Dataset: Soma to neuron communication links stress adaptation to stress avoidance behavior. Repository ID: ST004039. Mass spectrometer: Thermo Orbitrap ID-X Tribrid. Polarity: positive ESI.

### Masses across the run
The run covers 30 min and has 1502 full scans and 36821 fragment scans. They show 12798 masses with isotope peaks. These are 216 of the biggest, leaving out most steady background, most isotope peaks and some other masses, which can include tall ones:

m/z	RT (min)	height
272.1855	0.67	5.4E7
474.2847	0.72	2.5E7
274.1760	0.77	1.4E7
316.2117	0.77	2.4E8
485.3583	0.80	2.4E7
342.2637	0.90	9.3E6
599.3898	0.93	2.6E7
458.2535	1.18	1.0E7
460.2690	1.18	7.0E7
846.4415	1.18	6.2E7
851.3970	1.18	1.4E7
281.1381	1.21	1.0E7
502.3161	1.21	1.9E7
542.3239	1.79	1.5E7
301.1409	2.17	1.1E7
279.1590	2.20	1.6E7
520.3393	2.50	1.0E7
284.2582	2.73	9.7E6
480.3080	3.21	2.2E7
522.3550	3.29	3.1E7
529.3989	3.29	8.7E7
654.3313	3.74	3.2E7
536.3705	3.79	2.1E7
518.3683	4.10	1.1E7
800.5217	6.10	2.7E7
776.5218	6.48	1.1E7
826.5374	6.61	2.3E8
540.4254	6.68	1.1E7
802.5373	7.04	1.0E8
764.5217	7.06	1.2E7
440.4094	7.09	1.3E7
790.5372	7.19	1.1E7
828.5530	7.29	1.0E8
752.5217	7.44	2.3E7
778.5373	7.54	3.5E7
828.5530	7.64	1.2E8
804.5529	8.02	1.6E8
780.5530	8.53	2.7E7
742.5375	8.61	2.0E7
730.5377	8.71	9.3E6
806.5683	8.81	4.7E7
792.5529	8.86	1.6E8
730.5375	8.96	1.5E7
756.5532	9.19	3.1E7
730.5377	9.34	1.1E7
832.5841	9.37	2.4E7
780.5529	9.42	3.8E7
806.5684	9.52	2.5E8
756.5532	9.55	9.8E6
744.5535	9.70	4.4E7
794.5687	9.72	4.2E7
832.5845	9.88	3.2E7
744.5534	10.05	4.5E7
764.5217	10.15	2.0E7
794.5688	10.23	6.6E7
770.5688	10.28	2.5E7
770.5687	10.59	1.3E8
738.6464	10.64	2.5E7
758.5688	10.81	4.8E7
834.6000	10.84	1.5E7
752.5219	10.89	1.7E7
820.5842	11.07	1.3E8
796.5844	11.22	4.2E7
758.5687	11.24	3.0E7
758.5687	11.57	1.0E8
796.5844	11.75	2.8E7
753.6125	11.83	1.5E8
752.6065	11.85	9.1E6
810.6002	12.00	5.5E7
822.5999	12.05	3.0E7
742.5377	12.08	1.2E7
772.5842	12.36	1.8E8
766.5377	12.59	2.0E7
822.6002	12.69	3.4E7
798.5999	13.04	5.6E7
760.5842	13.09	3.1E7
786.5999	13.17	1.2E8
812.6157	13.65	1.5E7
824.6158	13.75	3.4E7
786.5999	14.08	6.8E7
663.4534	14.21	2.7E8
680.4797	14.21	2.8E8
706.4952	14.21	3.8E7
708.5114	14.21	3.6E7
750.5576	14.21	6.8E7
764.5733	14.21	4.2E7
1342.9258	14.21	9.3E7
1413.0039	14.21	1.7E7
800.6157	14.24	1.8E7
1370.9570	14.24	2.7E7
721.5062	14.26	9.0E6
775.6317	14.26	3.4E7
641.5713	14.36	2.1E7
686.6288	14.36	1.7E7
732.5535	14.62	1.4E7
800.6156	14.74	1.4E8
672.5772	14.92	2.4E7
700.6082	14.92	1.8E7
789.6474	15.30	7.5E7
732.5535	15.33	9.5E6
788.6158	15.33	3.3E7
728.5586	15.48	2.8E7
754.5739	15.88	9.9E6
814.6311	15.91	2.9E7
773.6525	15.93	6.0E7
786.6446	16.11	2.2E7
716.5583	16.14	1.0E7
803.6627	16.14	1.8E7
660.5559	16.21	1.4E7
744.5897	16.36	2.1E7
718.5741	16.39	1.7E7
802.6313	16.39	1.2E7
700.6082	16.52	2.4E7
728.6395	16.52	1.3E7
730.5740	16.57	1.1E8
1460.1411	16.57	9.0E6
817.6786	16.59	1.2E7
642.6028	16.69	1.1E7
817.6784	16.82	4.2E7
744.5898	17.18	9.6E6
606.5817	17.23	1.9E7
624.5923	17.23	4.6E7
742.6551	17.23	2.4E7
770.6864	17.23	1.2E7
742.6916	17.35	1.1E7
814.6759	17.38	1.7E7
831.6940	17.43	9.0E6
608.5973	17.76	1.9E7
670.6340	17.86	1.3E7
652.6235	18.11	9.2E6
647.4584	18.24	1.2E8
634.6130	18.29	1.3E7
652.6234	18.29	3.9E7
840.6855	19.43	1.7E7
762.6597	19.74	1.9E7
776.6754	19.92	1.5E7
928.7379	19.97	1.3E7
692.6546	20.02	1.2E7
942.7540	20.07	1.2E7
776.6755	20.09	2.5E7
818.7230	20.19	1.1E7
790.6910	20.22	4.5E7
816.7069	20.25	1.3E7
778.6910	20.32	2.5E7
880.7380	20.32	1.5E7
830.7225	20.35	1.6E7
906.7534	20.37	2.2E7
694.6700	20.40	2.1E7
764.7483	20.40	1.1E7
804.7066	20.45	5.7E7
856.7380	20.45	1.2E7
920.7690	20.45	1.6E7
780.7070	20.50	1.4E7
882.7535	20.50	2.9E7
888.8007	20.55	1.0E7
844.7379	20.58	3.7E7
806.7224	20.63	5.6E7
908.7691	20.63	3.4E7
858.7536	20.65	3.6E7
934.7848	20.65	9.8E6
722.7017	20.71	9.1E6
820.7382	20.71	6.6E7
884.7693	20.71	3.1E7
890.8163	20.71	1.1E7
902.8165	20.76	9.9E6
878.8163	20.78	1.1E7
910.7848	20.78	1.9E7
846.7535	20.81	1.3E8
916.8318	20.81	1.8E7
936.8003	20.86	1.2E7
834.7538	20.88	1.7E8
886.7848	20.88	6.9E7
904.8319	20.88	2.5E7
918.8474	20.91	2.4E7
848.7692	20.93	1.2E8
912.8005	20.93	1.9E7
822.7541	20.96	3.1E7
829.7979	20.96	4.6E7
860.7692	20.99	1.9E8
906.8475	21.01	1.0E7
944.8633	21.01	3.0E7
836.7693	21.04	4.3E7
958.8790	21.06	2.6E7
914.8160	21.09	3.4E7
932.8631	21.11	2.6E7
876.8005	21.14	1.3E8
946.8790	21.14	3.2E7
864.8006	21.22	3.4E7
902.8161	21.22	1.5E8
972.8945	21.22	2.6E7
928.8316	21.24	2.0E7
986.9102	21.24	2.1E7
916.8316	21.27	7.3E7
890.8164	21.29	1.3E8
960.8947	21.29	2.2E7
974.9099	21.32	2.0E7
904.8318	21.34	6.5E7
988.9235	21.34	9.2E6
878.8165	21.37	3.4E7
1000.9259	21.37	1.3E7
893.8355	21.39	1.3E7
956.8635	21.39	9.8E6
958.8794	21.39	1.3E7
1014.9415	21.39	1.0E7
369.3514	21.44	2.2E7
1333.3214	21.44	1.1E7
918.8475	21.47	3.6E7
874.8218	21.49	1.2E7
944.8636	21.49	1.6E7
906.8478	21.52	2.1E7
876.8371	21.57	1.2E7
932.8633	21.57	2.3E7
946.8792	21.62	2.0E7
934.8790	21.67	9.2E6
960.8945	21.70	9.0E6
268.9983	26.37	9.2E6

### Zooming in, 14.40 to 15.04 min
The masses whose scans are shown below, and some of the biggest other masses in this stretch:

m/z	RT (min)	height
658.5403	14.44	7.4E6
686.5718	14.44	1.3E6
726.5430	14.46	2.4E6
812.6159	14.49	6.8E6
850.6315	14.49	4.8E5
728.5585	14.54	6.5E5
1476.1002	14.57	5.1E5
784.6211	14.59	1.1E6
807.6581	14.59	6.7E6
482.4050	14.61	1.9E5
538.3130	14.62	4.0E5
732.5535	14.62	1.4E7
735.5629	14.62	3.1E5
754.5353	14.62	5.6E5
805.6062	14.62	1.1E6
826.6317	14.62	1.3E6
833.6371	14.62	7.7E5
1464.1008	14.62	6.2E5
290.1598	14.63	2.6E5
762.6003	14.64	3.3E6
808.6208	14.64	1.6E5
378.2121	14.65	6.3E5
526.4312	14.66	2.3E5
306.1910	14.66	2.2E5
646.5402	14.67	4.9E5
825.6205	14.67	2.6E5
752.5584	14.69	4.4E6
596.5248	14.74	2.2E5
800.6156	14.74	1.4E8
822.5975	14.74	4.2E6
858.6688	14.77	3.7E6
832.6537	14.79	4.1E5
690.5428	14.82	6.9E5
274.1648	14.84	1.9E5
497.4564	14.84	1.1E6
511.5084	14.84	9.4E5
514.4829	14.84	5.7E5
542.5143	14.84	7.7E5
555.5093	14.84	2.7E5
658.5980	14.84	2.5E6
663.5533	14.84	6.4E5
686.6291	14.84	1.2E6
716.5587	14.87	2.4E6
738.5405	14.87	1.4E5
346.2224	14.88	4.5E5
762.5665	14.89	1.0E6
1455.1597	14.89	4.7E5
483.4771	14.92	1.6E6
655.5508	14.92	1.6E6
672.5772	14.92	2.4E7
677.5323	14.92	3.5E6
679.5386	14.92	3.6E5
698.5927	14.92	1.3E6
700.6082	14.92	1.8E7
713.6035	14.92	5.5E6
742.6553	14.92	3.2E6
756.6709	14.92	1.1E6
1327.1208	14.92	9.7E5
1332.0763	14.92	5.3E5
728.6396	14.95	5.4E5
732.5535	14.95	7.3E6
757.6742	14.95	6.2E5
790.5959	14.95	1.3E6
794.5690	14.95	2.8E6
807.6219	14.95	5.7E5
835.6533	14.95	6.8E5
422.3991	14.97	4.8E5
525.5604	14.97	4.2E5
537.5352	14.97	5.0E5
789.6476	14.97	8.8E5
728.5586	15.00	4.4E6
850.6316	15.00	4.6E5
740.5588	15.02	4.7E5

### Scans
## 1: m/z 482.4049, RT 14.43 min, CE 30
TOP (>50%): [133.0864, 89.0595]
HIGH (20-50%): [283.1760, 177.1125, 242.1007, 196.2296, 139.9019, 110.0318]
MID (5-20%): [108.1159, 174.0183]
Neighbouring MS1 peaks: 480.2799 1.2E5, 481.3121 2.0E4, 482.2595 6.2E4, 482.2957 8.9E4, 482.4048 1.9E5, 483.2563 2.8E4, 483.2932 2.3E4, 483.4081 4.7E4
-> Tentatively CCCCCCCCCCCCCOCCOCCOCCOCCOCCOCCO or a related isomer (C25H52O7, [M+NH4]+). (p = 0.51). Likely class: Organooxygen compounds.
Candidates for C25H52O7 [M+NH4]+, with the chance of each: 0.43 CCCCCCCCCCCCCOCCOCCOCCOCCOCCOCCO | 0.57 other

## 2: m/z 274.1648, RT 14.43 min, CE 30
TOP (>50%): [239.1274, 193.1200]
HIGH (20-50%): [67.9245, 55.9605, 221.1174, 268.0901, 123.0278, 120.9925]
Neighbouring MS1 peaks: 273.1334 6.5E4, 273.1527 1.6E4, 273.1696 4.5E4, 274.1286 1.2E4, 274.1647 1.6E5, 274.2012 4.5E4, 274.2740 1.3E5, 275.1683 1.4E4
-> Ion formula C13H24NO5+; adduct and structure open. A better scan would help confirm this. (p = 0.94) The spectrum may be mixed.
Peak assignments: m/z 123.0278 C3H7O5+ | m/z 221.1174 C13H17O3+ (loss of 2 H2O + NH3) | m/z 239.1274 C13H19O4+ (loss of H2O + NH3)

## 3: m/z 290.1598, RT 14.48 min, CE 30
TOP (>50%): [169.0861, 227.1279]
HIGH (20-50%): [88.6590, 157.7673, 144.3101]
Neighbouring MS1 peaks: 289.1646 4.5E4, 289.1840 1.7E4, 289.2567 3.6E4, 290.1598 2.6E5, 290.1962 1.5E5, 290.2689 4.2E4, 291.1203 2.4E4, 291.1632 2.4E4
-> Ion C13H24NO6+, likely [M+NH4]+ of C13H20O6; structure open. A better scan would help confirm this. (p = 0.79).
Peak assignments: m/z 169.0861 C9H13O3+ | m/z 227.1279 C12H19O4+ (loss of CH5NO2)

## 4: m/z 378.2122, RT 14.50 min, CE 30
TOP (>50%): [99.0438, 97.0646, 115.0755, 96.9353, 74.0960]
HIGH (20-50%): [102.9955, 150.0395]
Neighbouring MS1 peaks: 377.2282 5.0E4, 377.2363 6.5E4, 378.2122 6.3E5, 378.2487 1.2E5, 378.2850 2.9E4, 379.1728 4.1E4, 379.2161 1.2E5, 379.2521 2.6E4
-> Ion formula C17H32NO8+; adduct and structure open. A better scan would help confirm this. (p = 0.96).
Peak assignments: m/z 97.0646 C6H9O+ | m/z 99.0438 C5H7O2+ | m/z 115.0755 C6H11O2+ | m/z 150.0395 C4H8NO5+

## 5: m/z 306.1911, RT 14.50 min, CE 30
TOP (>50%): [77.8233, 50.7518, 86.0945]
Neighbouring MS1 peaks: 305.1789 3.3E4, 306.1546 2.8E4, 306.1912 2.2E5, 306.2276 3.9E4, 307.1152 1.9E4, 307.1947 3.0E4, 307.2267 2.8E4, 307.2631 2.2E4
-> Tentative composition C14H28NO6+. A better scan would help confirm this. Much of the strong signal is not assigned to this ion.

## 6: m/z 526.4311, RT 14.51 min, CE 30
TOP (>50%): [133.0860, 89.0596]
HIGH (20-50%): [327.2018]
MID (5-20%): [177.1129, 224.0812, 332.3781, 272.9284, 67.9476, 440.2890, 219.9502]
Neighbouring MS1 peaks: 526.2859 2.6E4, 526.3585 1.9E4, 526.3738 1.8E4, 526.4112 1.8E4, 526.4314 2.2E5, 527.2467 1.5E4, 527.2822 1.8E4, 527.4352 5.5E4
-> Ion C27H60NO8+, likely [M+NH4]+ of C27H56O8; structure open. A better scan would help confirm this. (p = 0.83).
Candidates for C27H56O8 [M+NH4]+, with the chance of each: 0.21 CCCCCCCCCCCCCOCCOCCOCCOCCOCCOCCOCCO | 0.05 CCCCCCCCCCCC(C)OCCOCCOCCOCCOCCOCCOCCO (in silico) | 0.74 other

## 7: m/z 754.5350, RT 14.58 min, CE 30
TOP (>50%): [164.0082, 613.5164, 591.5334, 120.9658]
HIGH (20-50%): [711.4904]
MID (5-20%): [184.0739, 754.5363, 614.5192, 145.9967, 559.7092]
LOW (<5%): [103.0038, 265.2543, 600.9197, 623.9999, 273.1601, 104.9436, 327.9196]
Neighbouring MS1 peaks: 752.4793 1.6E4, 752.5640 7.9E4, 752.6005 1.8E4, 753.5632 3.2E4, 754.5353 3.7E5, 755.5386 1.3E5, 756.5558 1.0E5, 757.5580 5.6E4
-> Ion formula C40H78NNaO8P+; adduct and structure open. (p = 0.97).
Peak assignments: m/z 145.9967 C2H6NNaO3P+ | m/z 164.0082 C2H8NNaO4P+ | m/z 184.0739 C5H15NO4P+ | m/z 591.5334 C38H71O4+ | m/z 613.5164 C38H70NaO4+ | m/z 711.4904 C38H73NaO8P+ (loss of C2H5N) | m/z 754.5363 C40H78NNaO8P+ precursor

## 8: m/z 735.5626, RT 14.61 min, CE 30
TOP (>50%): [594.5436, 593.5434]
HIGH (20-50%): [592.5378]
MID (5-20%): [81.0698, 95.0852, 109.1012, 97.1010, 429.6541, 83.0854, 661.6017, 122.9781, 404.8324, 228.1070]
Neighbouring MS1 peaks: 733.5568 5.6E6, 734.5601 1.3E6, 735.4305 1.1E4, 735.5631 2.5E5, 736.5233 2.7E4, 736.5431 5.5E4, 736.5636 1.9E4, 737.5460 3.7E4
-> Tentative composition C39H80N2O8P+. This ion alone may not settle the call. (p = 0.81).
Peak assignments: m/z 81.0698 C6H9+ | m/z 83.0854 C6H11+ | m/z 95.0852 C7H11+ | m/z 97.1010 C7H13+ | m/z 109.1012 C8H13+ | m/z 594.5436 C37H72NO4+

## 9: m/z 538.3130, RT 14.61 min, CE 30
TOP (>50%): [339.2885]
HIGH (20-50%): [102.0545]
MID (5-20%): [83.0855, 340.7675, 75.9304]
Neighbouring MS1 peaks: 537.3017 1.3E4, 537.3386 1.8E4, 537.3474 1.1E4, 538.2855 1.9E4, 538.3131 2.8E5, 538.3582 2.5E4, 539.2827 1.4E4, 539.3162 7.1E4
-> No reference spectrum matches. Ranked ion formulas (unconfirmed): C25H49NO9P+, score 0.42. Small ions: 102.0545 C4H8NO2+, 83.0855 C6H11+.

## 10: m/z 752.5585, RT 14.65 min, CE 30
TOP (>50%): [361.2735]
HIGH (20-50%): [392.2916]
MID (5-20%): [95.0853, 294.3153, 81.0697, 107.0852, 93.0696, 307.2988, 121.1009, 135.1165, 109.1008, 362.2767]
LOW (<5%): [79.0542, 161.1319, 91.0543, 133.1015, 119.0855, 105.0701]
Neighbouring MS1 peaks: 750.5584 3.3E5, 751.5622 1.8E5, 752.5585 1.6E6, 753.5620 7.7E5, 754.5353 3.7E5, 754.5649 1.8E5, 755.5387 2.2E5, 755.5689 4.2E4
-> Ion formula C43H79NO7P+; adduct and structure open. (p = 1.00).
Peak assignments: m/z 79.0542 C6H7+ | m/z 81.0697 C6H9+ | m/z 91.0543 C7H7+ | m/z 93.0696 C7H9+ | m/z 95.0853 C7H11+ | m/z 107.0852 C8H11+ | m/z 109.1008 C8H13+ | m/z 121.1009 C9H13+ | m/z 133.1015 C10H13+ | m/z 135.1165 C10H15+ | m/z 161.1319 C12H17+ | m/z 294.3153 C20H40N+ | m/z 307.2988 C21H39O+ | m/z 361.2735 C23H37O3+ | m/z 392.2916 C20H43NO4P+

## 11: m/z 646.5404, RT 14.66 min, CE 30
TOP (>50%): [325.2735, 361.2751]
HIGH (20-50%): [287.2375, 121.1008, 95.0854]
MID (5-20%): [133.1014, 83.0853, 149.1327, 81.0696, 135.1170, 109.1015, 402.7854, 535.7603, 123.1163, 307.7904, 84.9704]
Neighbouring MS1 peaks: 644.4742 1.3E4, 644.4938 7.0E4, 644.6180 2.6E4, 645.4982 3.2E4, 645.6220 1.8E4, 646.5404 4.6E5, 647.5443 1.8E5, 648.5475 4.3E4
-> Ion C40H72NO5+, likely [M+NH4]+ of C40H68O5; structure open. (p = 0.98). Likely class: Glycerolipids.
Peak assignments: m/z 81.0696 C6H9+ | m/z 83.0853 C6H11+ | m/z 95.0854 C7H11+ | m/z 109.1015 C8H13+ | m/z 121.1008 C9H13+ | m/z 123.1163 C9H15+ | m/z 133.1014 C10H13+ | m/z 135.1170 C10H15+ | m/z 149.1327 C11H17+ | m/z 325.2735 C20H37O3+

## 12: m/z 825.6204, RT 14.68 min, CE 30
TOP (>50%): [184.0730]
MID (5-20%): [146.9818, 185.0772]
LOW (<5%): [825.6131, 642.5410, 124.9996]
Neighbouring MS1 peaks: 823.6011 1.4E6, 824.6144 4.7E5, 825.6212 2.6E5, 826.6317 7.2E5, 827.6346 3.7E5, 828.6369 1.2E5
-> Tentative composition C47H87NO8P+.

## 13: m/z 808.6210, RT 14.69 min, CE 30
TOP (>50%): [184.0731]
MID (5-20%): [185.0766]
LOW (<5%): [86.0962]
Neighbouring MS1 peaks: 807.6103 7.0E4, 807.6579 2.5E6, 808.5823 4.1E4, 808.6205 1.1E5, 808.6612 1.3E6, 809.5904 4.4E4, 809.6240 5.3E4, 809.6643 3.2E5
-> Tentative composition C47H87NO7P+. The spectrum may be mixed.
Peak assignments: m/z 184.0731 C5H15NO4P+

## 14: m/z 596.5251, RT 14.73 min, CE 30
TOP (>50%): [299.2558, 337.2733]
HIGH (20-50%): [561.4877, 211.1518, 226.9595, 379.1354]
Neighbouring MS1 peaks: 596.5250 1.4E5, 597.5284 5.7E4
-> diacylglycerol; DG 15:0_18:2; C36H66O5; [M+NH4]+.
Peak assignments: m/z 337.2733 C21H37O3+ | m/z 561.4877 C36H65O4+ (loss of H2O + NH3)

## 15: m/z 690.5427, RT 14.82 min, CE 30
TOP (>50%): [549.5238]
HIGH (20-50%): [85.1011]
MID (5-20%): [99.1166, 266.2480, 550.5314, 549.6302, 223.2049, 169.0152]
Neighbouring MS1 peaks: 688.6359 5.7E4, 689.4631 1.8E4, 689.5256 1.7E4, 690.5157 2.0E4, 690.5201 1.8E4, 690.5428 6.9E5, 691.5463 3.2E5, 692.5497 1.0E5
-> Ion formula C38H77NO7P+; adduct and structure open. (p = 0.99). Likely class: Glycerophospholipids.
Peak assignments: m/z 85.1011 C6H13+ | m/z 99.1166 C7H15+ | m/z 223.2049 C15H27O+ | m/z 266.2480 C17H32NO+ | m/z 549.5238 C36H69O3+

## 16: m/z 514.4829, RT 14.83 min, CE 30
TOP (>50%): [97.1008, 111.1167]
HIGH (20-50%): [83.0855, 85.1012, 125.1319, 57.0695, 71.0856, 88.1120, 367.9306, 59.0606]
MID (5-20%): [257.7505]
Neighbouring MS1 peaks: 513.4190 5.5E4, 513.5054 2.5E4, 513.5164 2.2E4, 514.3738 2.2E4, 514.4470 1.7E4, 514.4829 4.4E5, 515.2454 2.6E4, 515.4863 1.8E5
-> Ion formula C31H64NO4+; adduct and structure open. (p = 0.99).
Peak assignments: m/z 57.0695 C4H9+ | m/z 71.0856 C5H11+ | m/z 83.0855 C6H11+ | m/z 85.1012 C6H13+ | m/z 88.1120 C5H14N+ | m/z 97.1008 C7H13+ | m/z 111.1167 C8H15+ | m/z 125.1319 C9H17+

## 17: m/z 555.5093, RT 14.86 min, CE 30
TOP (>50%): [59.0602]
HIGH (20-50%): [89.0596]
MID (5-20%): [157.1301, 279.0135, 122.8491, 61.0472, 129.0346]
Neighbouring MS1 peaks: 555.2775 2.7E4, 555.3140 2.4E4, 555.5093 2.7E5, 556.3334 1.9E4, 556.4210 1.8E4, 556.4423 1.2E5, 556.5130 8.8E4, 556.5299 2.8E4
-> Ion formula C33H67N2O4+; adduct and structure open. This ion alone may not settle the call. (p = 0.93).
Peak assignments: m/z 59.0602 C2H7N2+

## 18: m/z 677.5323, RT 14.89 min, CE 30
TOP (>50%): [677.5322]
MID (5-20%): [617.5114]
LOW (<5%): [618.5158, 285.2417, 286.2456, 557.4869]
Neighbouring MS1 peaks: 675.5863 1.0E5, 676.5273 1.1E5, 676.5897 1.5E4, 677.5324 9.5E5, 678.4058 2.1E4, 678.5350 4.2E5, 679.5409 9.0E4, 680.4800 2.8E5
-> Ion C39H74NaO7+, likely [M+Na]+ of C39H74O7; structure open. (p = 0.97).
Peak assignments: m/z 285.2417 C17H33O3+ | m/z 617.5114 C37H70NaO5+ (loss of C2H4O2) | m/z 677.5322 C39H74NaO7+ precursor

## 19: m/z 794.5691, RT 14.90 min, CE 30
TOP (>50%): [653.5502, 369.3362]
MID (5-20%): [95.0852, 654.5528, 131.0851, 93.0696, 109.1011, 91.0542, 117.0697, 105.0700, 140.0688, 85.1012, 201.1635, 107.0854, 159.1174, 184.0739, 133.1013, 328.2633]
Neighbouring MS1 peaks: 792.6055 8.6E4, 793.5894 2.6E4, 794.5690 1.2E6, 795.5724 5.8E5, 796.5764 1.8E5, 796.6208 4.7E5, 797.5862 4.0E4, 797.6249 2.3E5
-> Ion formula C45H81NO8P+; adduct and structure open. (p = 1.00). Likely class: Glycerophospholipids.
Peak assignments: m/z 85.1012 C6H13+ | m/z 91.0542 C7H7+ | m/z 93.0696 C7H9+ | m/z 95.0852 C7H11+ | m/z 105.0700 C8H9+ | m/z 107.0854 C8H11+ | m/z 109.1011 C8H13+ | m/z 117.0697 C9H9+ | m/z 131.0851 C10H11+ | m/z 133.1013 C10H13+ | m/z 159.1174 C12H15+ | m/z 184.0739 C5H15NO4P+ | m/z 201.1635 C15H21+ | m/z 328.2633 C22H34NO+ | m/z 369.3362 C23H45O3+ | m/z 653.5502 C43H73O4+

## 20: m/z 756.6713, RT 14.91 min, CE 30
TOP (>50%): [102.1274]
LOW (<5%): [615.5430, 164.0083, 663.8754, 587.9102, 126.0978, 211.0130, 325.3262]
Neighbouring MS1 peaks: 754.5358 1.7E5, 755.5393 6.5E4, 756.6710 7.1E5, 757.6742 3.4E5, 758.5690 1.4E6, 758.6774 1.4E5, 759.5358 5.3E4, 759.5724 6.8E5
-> Tentative composition C45H90NO7+. A better scan would help confirm this. (p = 0.72)

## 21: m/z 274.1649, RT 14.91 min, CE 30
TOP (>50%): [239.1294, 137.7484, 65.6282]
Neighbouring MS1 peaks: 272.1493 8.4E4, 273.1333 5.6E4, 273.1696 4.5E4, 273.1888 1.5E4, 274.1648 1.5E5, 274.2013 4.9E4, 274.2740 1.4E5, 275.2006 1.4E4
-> Tentative composition C13H24NO5+. A better scan would help confirm this. The spectrum may be mixed.

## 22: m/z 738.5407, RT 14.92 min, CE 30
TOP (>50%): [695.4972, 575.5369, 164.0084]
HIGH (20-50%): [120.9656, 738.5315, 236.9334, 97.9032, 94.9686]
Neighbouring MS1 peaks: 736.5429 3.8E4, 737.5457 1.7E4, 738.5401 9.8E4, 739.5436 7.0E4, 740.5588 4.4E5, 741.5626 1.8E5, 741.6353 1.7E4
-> Ion C40H78NNaO7P+, likely [M+Na]+ of C40H78NO7P; structure open. (p = 0.83). Likely class: Glycerophospholipids.
Peak assignments: m/z 164.0084 C2H8NNaO4P+ | m/z 695.4972 C38H73NaO7P+ (loss of C2H5N) | m/z 738.5315 C40H78NNaO7P+ precursor

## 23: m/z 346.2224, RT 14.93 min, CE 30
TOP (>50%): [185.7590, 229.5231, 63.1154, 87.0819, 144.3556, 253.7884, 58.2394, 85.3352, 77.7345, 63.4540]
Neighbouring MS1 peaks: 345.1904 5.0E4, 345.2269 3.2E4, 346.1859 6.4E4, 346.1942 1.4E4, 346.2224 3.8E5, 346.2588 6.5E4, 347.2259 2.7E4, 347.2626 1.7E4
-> Tentative composition C17H32NO6+. A better scan would help confirm this. Much of the strong signal is not assigned to this ion.

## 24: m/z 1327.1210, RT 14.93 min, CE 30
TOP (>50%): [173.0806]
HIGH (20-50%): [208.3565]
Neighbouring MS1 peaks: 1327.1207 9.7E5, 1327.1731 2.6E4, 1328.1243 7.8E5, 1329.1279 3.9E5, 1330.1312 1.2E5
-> Ion C78H152NO14+, likely [2M+NH4]+ of C39H74O7; structure open. This ion alone may not settle the call. (p = 0.89).
Peak assignments: m/z 173.0806 C8H13O4+

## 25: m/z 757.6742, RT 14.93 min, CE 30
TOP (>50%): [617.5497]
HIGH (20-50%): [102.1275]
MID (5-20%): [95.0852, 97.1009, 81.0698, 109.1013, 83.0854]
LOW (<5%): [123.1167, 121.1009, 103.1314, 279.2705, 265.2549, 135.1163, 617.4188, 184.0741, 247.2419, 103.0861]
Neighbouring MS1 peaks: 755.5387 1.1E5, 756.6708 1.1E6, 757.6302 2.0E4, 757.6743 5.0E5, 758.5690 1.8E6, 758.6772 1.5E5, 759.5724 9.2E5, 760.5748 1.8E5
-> Tentative composition C45H90NO7+. The selected precursor is its M+1 isotope peak.

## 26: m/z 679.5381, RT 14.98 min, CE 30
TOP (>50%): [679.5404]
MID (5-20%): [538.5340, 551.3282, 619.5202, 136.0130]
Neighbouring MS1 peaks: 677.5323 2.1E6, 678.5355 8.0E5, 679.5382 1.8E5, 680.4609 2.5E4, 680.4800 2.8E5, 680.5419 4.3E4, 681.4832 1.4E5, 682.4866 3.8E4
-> Tentative composition C39H74NaO7+. The selected precursor is its M+2 isotope peak.

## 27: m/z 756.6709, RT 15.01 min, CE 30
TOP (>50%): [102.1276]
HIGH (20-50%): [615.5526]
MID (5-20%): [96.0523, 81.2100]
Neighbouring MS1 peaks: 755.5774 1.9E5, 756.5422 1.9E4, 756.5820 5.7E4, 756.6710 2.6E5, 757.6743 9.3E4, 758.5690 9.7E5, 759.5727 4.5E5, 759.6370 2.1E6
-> Tentative composition C45H90NO7+. A better scan would help confirm this. (p = 0.72)

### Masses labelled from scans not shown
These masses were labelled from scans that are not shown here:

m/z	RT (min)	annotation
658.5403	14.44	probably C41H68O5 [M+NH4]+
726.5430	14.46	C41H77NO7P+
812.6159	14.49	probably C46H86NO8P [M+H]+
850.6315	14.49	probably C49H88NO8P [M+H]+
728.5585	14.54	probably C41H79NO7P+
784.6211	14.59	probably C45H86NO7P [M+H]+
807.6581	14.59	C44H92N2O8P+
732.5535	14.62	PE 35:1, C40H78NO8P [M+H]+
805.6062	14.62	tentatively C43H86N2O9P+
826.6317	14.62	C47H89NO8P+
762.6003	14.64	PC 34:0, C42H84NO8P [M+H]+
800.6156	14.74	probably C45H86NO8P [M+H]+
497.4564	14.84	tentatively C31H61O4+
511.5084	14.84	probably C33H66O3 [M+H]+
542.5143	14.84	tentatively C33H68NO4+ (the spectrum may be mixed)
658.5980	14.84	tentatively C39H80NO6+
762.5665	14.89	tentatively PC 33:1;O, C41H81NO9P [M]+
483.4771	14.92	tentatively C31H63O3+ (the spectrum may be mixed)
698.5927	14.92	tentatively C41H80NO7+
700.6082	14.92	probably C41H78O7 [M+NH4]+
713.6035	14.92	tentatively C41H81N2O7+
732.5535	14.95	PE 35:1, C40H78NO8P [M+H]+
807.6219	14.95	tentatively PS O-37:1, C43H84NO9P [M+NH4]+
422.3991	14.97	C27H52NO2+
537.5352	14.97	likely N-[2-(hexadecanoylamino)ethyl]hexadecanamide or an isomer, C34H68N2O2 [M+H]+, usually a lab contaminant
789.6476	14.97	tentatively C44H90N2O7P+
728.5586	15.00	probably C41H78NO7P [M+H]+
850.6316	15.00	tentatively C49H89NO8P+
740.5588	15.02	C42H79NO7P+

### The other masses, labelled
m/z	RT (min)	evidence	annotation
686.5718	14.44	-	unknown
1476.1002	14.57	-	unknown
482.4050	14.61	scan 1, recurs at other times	tentatively CCCCCCCCCCCCCOCCOCCOCCOCCOCCOCCO or an isomer, C25H52O7 [M+NH4]+, usually a lab contaminant (perhaps background, or a peak's tail)
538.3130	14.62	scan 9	unknown
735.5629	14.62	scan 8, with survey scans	probably an isotope peak of 732.5535, and not the ion that its scan alone suggests
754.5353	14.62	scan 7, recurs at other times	C40H78NNaO8P+ (perhaps background, or a peak's tail)
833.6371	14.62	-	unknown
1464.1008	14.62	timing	probably [2M+H]+ of the molecule that gives 732.5535 (PE 35:1)
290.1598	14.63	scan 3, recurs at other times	probably C13H20O6 [M+NH4]+ (perhaps background, or a peak's tail)
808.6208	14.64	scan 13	tentatively C47H87NO7P+ (the spectrum may be mixed)
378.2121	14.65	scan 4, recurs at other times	probably C17H32NO8+ (perhaps background, or a peak's tail)
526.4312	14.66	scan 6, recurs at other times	probably C27H56O8 [M+NH4]+ (perhaps background, or a peak's tail)
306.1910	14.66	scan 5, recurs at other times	tentatively C14H28NO6+ (the spectrum may be mixed) (perhaps background, or a peak's tail)
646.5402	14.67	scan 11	probably C40H68O5 [M+NH4]+
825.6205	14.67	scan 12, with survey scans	probably an isotope peak of 822.5975
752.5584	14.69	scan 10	C43H79NO7P+
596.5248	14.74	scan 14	DG 15:0_18:2, C36H66O5 [M+NH4]+
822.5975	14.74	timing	probably [M+Na]+ of the molecule that gives 800.6156 (C45H86NO8P)
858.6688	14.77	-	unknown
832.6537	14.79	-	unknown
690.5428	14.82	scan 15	C38H77NO7P+
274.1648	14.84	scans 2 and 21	probably C13H24NO5+ (the spectrum may be mixed)
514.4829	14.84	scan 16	C31H64NO4+
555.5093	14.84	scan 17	probably C33H67N2O4+
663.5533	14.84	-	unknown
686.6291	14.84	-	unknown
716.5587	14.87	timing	probably [M+H]+ of the molecule that gives 738.5405 (C40H78NO7P)
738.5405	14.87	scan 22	probably C40H78NO7P [M+Na]+
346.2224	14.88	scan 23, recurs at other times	tentatively C17H32NO6+ (the spectrum may be mixed) (perhaps background, or a peak's tail)
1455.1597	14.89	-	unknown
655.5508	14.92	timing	probably [M+H]+ of the molecule that gives 677.5323 (C39H74O7)
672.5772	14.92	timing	probably [M+NH4]+ of the molecule that gives 677.5323 (C39H74O7)
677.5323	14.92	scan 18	probably C39H74O7 [M+Na]+
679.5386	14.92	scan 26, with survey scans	probably an isotope peak of 677.5323
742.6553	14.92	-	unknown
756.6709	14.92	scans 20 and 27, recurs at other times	tentatively C45H90NO7+ (perhaps background, or a peak's tail)
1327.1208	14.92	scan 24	probably C39H74O7 [2M+NH4]+
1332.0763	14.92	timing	probably [2M+Na]+ of the molecule that gives 677.5323 (C39H74O7)
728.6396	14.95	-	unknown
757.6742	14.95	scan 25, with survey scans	probably an isotope peak of 756.6709
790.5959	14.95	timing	probably [M+H]+ of the molecule that gives 807.6219 (tentatively PS O-37:1)
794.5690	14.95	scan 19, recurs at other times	C45H81NO8P+ (perhaps background, or a peak's tail)
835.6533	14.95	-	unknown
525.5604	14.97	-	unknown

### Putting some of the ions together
- At 14.62 min, 2 masses probably come from one molecule, PE 35:1 (C40H78NO8P): 732.5535 [M+H]+ and 1464.1008 [2M+H]+.
- At 14.74 min, 2 masses probably come from one molecule, C45H86NO8P: 800.6156 [M+H]+ and 822.5975 [M+Na]+.
- At 14.87 min, 2 masses probably come from one molecule, C40H78NO7P: 738.5405 [M+Na]+ and 716.5587 [M+H]+.
- At 14.92 min, 4 masses probably come from one molecule, C39H74O7: 677.5323 [M+Na]+, 655.5508 [M+H]+, 672.5772 [M+NH4]+ and 1332.0763 [2M+Na]+.
- At 14.95 min, 2 masses probably come from one molecule, tentatively PS O-37:1 (C43H84NO9P): 807.6219 [M+NH4]+ and 790.5959 [M+H]+.